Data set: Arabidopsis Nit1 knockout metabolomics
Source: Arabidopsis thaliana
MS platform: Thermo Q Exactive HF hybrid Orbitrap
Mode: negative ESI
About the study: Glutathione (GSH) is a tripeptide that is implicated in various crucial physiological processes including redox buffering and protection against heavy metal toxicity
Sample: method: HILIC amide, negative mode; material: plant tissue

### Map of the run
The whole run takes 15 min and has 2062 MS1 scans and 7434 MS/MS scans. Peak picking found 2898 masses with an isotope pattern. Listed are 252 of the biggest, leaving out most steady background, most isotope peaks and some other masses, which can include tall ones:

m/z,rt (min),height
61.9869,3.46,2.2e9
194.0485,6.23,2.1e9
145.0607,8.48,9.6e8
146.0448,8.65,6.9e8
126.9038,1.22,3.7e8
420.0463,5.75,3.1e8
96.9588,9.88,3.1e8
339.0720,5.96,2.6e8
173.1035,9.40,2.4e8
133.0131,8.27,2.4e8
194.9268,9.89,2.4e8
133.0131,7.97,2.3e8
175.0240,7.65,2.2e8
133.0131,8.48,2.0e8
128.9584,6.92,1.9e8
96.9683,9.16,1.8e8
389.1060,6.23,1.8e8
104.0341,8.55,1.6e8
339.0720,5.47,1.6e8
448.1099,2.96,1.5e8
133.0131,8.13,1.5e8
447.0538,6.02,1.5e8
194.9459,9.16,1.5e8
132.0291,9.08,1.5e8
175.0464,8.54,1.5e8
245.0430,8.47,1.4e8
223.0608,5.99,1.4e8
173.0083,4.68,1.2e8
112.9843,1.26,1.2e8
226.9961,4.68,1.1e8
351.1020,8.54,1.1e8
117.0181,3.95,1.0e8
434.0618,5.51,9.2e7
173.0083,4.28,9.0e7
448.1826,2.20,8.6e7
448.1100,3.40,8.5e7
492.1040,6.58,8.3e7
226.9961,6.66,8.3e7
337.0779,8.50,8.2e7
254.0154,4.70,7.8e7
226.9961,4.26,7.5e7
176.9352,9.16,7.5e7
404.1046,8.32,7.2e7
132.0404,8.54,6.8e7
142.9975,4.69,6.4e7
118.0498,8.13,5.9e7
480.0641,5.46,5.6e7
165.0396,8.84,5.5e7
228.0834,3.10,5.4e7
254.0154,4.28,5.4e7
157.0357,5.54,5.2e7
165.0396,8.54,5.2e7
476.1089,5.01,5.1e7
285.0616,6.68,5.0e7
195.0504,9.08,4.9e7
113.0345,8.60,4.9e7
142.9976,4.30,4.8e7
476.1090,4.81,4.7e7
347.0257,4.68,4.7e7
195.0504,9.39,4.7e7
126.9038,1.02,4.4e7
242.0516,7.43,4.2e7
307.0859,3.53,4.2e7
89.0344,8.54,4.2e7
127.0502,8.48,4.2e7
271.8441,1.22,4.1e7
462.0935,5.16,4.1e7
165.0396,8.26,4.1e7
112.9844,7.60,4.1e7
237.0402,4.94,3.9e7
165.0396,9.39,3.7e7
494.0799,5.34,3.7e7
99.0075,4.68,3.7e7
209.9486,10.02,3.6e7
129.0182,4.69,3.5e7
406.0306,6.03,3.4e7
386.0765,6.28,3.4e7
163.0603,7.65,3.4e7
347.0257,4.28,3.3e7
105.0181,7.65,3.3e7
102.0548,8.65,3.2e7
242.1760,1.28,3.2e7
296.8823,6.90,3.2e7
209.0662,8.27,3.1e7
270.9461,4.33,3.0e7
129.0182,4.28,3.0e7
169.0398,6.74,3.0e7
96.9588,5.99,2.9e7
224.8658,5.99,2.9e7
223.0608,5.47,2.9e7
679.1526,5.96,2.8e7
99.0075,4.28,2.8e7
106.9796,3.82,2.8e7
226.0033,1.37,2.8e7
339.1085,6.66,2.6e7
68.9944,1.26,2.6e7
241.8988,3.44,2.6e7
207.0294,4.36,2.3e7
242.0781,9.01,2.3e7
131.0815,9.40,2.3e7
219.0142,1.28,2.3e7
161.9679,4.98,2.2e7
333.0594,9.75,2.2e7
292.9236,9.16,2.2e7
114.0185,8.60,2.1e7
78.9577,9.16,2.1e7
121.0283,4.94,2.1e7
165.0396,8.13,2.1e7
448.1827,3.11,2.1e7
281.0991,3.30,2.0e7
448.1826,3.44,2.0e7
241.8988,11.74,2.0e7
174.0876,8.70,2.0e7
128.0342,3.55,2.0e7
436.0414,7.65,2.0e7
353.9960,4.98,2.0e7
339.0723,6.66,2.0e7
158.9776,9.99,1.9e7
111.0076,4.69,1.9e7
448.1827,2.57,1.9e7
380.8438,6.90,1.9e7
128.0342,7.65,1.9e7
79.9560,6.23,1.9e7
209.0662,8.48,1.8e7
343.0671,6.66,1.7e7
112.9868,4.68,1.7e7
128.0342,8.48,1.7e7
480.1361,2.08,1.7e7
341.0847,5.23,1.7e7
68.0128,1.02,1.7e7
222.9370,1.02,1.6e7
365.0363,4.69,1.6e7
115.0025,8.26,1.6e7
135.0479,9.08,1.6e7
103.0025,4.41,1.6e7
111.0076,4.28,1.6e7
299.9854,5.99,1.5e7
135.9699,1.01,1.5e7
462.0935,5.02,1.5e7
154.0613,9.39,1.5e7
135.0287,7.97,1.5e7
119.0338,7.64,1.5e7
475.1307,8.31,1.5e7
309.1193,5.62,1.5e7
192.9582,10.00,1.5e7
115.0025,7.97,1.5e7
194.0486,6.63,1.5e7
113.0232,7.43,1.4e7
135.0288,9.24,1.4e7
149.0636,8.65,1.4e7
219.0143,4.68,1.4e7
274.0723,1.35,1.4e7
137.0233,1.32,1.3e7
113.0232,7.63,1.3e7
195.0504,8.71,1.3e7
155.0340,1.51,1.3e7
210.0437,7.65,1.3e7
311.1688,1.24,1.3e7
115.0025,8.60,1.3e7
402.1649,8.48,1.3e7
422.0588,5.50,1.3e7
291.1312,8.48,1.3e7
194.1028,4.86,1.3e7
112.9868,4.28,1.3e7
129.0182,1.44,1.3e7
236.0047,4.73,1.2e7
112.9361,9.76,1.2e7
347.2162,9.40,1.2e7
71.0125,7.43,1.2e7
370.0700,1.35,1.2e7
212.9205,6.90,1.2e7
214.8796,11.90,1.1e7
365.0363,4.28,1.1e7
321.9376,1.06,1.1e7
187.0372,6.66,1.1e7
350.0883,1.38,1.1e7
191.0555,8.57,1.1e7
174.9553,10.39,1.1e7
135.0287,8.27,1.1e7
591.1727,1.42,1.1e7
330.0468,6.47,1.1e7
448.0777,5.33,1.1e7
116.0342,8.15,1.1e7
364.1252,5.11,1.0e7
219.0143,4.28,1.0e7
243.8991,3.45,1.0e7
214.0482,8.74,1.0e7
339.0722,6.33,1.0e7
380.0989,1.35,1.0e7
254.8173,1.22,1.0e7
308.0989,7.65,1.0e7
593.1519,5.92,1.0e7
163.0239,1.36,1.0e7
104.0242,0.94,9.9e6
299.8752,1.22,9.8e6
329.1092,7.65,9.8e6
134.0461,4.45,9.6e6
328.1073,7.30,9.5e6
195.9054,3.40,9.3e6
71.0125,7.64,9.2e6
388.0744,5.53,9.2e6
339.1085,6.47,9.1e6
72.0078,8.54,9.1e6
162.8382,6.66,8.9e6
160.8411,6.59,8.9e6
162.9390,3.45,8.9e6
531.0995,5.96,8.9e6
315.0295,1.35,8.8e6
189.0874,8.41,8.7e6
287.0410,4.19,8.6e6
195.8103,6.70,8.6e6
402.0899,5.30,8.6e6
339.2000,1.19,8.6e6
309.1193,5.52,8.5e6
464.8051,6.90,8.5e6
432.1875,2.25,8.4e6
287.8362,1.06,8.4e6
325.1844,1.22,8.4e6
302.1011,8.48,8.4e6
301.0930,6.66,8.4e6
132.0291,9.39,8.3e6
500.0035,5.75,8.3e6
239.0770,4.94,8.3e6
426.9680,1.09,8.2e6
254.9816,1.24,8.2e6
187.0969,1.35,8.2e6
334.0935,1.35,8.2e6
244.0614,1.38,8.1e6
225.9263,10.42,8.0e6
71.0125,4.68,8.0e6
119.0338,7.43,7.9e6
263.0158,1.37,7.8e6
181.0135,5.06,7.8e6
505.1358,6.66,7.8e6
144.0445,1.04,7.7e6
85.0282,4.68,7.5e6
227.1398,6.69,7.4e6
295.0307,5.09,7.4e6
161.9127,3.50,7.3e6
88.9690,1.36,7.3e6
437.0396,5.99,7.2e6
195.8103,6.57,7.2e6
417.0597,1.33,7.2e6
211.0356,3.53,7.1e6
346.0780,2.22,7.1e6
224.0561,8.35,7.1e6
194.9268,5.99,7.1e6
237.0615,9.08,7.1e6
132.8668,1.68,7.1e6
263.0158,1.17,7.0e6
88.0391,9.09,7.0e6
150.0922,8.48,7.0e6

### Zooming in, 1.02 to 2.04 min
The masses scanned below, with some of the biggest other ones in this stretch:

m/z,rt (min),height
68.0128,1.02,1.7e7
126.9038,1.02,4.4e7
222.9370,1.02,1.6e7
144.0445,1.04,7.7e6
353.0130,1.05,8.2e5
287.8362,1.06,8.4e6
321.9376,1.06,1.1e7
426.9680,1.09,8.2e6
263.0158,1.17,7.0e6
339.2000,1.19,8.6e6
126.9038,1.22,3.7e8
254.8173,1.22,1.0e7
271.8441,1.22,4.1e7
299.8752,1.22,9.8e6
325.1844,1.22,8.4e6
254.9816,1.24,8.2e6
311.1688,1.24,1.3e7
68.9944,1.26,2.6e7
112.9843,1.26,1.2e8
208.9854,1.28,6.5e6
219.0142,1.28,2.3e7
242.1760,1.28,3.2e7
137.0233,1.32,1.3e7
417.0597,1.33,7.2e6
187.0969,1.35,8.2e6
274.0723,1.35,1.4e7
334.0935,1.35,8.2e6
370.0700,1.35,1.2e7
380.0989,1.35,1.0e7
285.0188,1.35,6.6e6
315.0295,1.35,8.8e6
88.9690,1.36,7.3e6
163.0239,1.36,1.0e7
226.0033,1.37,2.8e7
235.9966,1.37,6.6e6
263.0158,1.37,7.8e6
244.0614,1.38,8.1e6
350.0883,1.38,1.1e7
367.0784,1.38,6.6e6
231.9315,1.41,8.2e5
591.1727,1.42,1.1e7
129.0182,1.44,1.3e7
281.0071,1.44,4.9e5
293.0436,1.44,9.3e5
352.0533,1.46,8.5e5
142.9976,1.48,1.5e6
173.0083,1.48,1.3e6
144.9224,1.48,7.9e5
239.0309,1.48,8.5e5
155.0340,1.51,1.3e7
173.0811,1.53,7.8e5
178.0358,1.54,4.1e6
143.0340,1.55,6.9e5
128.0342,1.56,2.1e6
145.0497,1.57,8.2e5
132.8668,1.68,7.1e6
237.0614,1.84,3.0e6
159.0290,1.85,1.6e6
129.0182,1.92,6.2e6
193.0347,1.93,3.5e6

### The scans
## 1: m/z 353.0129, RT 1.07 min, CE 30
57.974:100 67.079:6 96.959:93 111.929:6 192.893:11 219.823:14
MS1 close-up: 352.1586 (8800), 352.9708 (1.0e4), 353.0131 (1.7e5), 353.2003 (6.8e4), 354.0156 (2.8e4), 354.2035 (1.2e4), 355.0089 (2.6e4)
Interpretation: Reads as inorganic or metal-containing ion.

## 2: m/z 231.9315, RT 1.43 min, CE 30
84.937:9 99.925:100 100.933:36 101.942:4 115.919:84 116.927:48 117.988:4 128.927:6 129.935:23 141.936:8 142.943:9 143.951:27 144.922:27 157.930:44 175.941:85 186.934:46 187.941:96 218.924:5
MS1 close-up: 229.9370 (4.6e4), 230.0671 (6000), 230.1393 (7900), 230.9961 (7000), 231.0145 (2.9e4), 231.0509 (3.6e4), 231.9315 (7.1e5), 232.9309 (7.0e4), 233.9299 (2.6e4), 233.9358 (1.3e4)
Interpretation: Reads as inorganic or metal-containing ion.

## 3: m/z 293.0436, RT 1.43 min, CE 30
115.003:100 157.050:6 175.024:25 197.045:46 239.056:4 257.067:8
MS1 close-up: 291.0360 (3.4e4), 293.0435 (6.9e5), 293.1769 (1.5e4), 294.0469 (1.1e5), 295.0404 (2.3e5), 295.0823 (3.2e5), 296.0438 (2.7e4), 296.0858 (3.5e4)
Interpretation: Candidate ion formulas, none certain: C11H14ClO7-, score 0.40; C12H10ClN4O3-, score 0.17. Low-mass fragments fit 115.003 C4H3O4-.

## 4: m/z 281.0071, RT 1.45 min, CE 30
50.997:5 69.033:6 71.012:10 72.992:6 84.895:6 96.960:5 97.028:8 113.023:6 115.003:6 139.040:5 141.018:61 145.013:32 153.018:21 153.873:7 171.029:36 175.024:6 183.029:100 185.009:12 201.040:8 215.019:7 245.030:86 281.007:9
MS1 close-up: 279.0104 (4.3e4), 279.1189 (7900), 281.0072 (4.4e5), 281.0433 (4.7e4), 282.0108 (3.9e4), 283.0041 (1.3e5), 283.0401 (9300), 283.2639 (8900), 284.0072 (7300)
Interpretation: Ion C9H10ClO8-, likely [M+Cl]- of C9H10O8; structure open. This ion alone may not settle the call.
Annotated peaks:
69.033 C4H5O-
71.012 C3H3O2-
72.992 C2HO3-
97.028 C5H5O2- (C4H5ClO6 lost)
113.023 C5H5O3- (C4H5ClO5 lost)
115.003 C4H3O4- (C5H7ClO4 lost)
139.040 C7H7O3- (C2H3ClO5 lost)
141.018 C6H5O4- (C3H5ClO4 lost)
145.013 C5H5O5- (C4H5ClO3 lost)
153.018 C7H5O4- (C2H5ClO4 lost)
171.029 C7H7O5- (C2H3ClO3 lost)
175.024 C6H7O6- (C3H3ClO2 lost)
183.029 C8H7O5- (CH3ClO3 lost)
185.009 C7H5O6- (C2H5ClO2 lost)
201.040 C8H9O6- (CHClO2 lost)
215.019 C8H7O7- (CH3ClO lost)
281.007 C9H10ClO8- precursor

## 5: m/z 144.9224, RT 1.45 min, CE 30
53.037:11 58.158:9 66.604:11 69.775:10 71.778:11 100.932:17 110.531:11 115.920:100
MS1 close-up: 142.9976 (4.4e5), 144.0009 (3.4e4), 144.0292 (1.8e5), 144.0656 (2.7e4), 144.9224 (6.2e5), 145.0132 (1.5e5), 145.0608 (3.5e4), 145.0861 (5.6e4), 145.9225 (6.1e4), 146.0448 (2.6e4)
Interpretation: Reads as inorganic or metal-containing ion. This scan alone may not settle the call.

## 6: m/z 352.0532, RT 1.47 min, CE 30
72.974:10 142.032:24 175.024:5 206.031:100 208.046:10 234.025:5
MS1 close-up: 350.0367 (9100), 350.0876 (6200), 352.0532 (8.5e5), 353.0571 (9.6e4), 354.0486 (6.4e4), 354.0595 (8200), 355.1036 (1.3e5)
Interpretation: No annotation.

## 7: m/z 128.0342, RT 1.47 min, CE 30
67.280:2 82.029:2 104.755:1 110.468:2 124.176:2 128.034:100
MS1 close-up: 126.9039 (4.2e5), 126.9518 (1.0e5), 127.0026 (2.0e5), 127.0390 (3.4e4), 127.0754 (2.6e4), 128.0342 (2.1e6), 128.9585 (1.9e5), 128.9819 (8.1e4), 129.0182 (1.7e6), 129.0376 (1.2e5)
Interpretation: Ion formula C5H6NO3-; adduct and structure open. This scan alone may not settle the call.

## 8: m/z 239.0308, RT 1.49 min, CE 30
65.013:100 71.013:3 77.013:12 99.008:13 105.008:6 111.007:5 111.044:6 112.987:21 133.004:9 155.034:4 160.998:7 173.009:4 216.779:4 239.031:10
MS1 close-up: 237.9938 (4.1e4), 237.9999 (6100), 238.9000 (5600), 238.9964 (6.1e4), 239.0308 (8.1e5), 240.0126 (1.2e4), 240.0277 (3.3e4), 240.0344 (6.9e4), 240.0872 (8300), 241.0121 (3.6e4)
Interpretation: Ion C9H7N2O6-, likely [M-H]- of C9H8N2O6; structure open.
Annotated peaks:
65.013 C3HN2- (C6H6O6 lost)
77.013 C4HN2- (C5H6O6 lost)
99.008 C4H3O3- (C5H4N2O3 lost)
111.007 C5H3O3- (C4H4N2O3 lost)
111.044 C6H7O2- (C3N2O4 lost)
112.987 C4HO4- (C5H6N2O2 lost)
155.034 C7H7O4- (C2N2O2 lost)
173.009 C6H5O6- (C3H2N2 lost)
239.031 C9H7N2O6- precursor

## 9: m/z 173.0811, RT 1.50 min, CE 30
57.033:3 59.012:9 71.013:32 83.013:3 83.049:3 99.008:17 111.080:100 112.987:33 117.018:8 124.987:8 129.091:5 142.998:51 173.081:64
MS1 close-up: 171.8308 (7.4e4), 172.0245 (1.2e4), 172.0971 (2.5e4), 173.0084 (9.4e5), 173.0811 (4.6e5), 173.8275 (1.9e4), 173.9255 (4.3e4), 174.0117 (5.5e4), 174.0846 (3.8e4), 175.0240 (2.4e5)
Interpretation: Ion C8H13O4-, likely [M-H]- of C8H14O4; structure open. The spectrum may be mixed.
Ranked candidates for C8H14O4 [M-H]-:
Suberic acid, O=C(O)CCCCCCC(=O)O 0.22
2,4-dimethyladipic acid, CC(CC(=O)O)CC(C)C(=O)O 0.07
not listed 0.71
Annotated peaks:
59.012 C2H3O2- (C6H10O2 lost)
71.013 C3H3O2- (C5H10O2 lost)
99.008 C4H3O3- (C4H10O lost)
111.080 C7H11O- (CH2O3 lost)
117.018 C4H5O4- (C4H8 lost)
129.091 C7H13O2- (CO2 lost)
173.081 C8H13O4- precursor

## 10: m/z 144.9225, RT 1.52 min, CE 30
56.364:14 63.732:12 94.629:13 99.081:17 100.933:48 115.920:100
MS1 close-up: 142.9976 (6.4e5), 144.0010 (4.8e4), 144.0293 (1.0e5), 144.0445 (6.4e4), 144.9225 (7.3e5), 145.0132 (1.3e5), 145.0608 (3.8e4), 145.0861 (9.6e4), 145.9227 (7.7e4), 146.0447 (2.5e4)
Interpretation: Reads as inorganic or metal-containing ion.

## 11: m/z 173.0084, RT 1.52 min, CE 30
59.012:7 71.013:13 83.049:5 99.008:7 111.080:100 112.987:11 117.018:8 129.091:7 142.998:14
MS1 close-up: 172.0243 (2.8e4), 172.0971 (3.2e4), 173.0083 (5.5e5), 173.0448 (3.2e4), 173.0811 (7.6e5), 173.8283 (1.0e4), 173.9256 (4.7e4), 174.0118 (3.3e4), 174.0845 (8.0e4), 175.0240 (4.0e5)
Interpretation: Ion formula C6H5O6-; adduct and structure open. The spectrum may be mixed.

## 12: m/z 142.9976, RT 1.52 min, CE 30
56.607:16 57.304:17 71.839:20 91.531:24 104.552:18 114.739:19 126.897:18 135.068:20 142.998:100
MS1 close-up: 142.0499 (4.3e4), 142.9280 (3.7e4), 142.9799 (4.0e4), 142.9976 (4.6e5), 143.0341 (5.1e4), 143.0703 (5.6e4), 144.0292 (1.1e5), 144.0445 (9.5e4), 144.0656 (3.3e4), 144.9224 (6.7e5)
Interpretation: Ion formula C5H3O5-; adduct and structure open. This scan alone may not settle the call. Much of the strong signal is not assigned to this ion.

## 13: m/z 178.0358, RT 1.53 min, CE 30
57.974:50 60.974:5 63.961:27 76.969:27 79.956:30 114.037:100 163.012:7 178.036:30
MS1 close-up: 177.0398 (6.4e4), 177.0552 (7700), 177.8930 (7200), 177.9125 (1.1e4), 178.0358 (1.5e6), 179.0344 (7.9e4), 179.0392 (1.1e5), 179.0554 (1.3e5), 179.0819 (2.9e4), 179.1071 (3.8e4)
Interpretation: Reads as inorganic or metal-containing ion.

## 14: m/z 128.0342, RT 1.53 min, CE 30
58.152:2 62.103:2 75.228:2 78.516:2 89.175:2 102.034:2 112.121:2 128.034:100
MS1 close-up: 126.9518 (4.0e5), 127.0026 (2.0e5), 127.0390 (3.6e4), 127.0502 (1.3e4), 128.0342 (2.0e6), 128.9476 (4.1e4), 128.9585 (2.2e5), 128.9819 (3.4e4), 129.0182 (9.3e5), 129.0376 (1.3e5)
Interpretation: Ion formula C5H6NO3-; adduct and structure open. This scan alone may not settle the call.

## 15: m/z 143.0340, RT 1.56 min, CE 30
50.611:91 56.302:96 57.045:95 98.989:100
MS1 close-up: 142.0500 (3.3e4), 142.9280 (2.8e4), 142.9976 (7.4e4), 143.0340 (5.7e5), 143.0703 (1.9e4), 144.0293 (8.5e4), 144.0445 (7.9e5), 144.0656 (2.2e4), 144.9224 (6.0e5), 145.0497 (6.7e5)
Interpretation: Ion formula probably C6H7O4-. This ion alone may not settle the call. Much of the strong signal is not assigned to this ion.

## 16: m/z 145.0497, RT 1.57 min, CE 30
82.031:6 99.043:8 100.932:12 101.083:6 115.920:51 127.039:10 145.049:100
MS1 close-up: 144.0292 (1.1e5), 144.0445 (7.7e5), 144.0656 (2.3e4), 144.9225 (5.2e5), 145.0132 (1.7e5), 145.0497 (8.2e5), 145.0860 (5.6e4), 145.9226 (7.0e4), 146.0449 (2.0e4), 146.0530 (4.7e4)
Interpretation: Ion formula probably C6H9O4-. This scan alone may not settle the call.

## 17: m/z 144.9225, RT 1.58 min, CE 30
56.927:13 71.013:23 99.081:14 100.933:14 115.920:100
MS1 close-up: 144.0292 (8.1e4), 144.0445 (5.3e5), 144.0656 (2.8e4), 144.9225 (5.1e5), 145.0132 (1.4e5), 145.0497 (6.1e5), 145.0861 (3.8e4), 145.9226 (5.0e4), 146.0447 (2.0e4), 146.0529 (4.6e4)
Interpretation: Reads as inorganic or metal-containing ion. The spectrum may be mixed.

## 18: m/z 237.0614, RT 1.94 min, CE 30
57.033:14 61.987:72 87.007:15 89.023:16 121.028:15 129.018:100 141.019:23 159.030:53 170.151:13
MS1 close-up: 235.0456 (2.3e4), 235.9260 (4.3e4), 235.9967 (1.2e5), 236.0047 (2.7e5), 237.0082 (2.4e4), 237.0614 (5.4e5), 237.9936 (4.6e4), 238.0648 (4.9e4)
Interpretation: Ion formula C8H13O8-; adduct and structure open.
Annotated peaks:
57.033 C3H5O- (C5H8O7 lost)
87.007 C3H3O3- (C5H10O5 lost)
89.023 C3H5O3- (C5H8O5 lost)
121.028 C7H5O2-
129.018 C5H5O4- (C3H8O4 lost)
141.019 C6H5O4-
159.030 C6H7O5- (C2H6O3 lost)

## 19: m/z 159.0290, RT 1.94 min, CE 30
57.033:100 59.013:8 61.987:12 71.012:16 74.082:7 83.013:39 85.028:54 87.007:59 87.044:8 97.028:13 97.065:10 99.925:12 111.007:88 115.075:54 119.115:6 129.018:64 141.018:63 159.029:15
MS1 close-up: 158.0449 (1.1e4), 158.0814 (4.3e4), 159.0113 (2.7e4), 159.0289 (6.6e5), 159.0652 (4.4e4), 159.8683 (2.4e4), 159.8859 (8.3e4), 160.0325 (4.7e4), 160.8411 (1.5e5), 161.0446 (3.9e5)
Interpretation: Appears at about the same time as scan 18, which has this ion among its fragments, so it may be a piece formed before the scan. From this scan alone: Ion formula probably C6H7O5-.
Annotated peaks:
57.033 C3H5O- (C3H2O4 lost)
59.013 C2H3O2- (C4H4O3 lost)
71.012 C3H3O2- (C3H4O3 lost)
83.013 C4H3O2- (C2H4O3 lost)
85.028 C4H5O2- (C2H2O3 lost)
87.007 C3H3O3- (C3H4O2 lost)
87.044 C4H7O2- (C2O3 lost)
97.028 C5H5O2- (CH2O3 lost)
111.007 C5H3O3- (CH4O2 lost)
129.018 C5H5O4- (CH2O lost)
141.018 C6H5O4- (H2O lost)
159.029 C6H7O5- precursor

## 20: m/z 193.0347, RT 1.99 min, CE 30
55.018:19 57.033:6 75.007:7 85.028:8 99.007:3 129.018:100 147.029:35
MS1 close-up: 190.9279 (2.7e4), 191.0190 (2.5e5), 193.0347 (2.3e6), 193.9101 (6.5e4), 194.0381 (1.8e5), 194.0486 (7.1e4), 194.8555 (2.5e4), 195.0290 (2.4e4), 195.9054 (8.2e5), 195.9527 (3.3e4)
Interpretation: Ion formula C6H9O7-; adduct and structure open.
Annotated peaks:
55.018 C3H3O- (C3H6O6 lost)
57.033 C3H5O- (C3H4O6 lost)
75.007 C2H3O3- (C4H6O4 lost)
85.028 C4H5O2- (C2H4O5 lost)
129.018 C5H5O4- (CH2O2 + H2O lost)
147.029 C5H7O5- (CH2O2 lost)

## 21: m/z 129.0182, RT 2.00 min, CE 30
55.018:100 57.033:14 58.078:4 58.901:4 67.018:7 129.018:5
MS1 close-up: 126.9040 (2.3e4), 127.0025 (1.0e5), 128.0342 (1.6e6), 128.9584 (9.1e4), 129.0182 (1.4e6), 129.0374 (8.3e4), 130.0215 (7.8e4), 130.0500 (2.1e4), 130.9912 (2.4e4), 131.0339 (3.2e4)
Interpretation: Ion formula C5H5O4-; adduct and structure open.
Annotated peaks:
55.018 C3H3O- (C2H2O3 lost)
57.033 C3H5O- (C2O3 lost)
67.018 C4H3O- (CH2O3 lost)
129.018 C5H5O4- precursor

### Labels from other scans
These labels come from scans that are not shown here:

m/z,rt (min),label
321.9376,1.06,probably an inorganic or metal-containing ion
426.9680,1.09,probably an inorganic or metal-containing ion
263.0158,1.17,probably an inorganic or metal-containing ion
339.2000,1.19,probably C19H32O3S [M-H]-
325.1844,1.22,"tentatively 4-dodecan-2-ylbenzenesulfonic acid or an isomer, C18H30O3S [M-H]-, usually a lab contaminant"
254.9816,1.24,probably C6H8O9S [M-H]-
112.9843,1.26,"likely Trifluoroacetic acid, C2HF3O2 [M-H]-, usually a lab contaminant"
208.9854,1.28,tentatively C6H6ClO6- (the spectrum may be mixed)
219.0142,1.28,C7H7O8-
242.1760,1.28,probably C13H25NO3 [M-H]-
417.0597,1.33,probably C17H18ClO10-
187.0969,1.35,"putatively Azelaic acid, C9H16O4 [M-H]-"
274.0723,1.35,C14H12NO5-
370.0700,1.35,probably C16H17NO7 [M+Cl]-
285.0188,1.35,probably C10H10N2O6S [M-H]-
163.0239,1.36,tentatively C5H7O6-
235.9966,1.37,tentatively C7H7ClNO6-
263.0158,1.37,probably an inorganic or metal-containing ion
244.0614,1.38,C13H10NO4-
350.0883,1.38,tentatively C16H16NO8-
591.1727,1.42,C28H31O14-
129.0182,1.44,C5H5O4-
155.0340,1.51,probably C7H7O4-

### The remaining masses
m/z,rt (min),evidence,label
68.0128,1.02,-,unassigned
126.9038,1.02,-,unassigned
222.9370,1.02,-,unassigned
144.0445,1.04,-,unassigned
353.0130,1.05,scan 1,probably an inorganic or metal-containing ion
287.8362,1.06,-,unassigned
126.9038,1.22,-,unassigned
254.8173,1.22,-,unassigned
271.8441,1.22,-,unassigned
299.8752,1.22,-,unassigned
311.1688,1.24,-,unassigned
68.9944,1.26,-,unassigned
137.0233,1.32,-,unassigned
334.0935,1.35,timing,probably [M-H]- of the molecule that gives 370.0700 (C16H17NO7)
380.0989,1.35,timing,probably [M+HCOO]- of the molecule that gives 370.0700 (C16H17NO7)
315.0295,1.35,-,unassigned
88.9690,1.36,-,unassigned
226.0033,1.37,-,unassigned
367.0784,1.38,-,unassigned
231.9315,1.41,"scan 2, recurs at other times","probably an inorganic or metal-containing ion (perhaps background, or a peak's tail)"
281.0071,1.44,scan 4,probably C9H10O8 [M+Cl]-
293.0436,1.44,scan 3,unassigned
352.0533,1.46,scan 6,unassigned
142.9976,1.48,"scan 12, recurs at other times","probably C5H3O5- (the spectrum may be mixed) (perhaps background, or a peak's tail)"
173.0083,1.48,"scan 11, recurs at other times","probably C6H5O6- (the spectrum may be mixed) (perhaps background, or a peak's tail)"
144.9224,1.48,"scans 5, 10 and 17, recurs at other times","probably an inorganic or metal-containing ion (perhaps background, or a peak's tail)"
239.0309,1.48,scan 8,probably C9H8N2O6 [M-H]-
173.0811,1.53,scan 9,probably C8H14O4 [M-H]- (the spectrum may be mixed)
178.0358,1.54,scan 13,probably an inorganic or metal-containing ion
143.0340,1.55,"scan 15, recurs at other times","tentatively C6H7O4- (the spectrum may be mixed) (perhaps background, or a peak's tail)"
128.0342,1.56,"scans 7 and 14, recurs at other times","probably C5H6NO3- (perhaps background, or a peak's tail)"
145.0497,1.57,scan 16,tentatively C6H9O4-
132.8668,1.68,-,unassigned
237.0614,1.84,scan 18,C8H13O8-
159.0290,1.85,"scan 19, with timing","C6H7O5-, probably an in-source fragment of the molecule that gives 237.0614 (C8H13O8-)"
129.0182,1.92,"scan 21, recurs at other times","C5H5O4- (perhaps background, or a peak's tail)"
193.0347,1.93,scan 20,C6H9O7-

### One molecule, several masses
- At 1.35 min, 3 masses probably come from one molecule, C16H17NO7: 370.0700 [M+Cl]-, 334.0935 [M-H]- and 380.0989 [M+HCOO]-.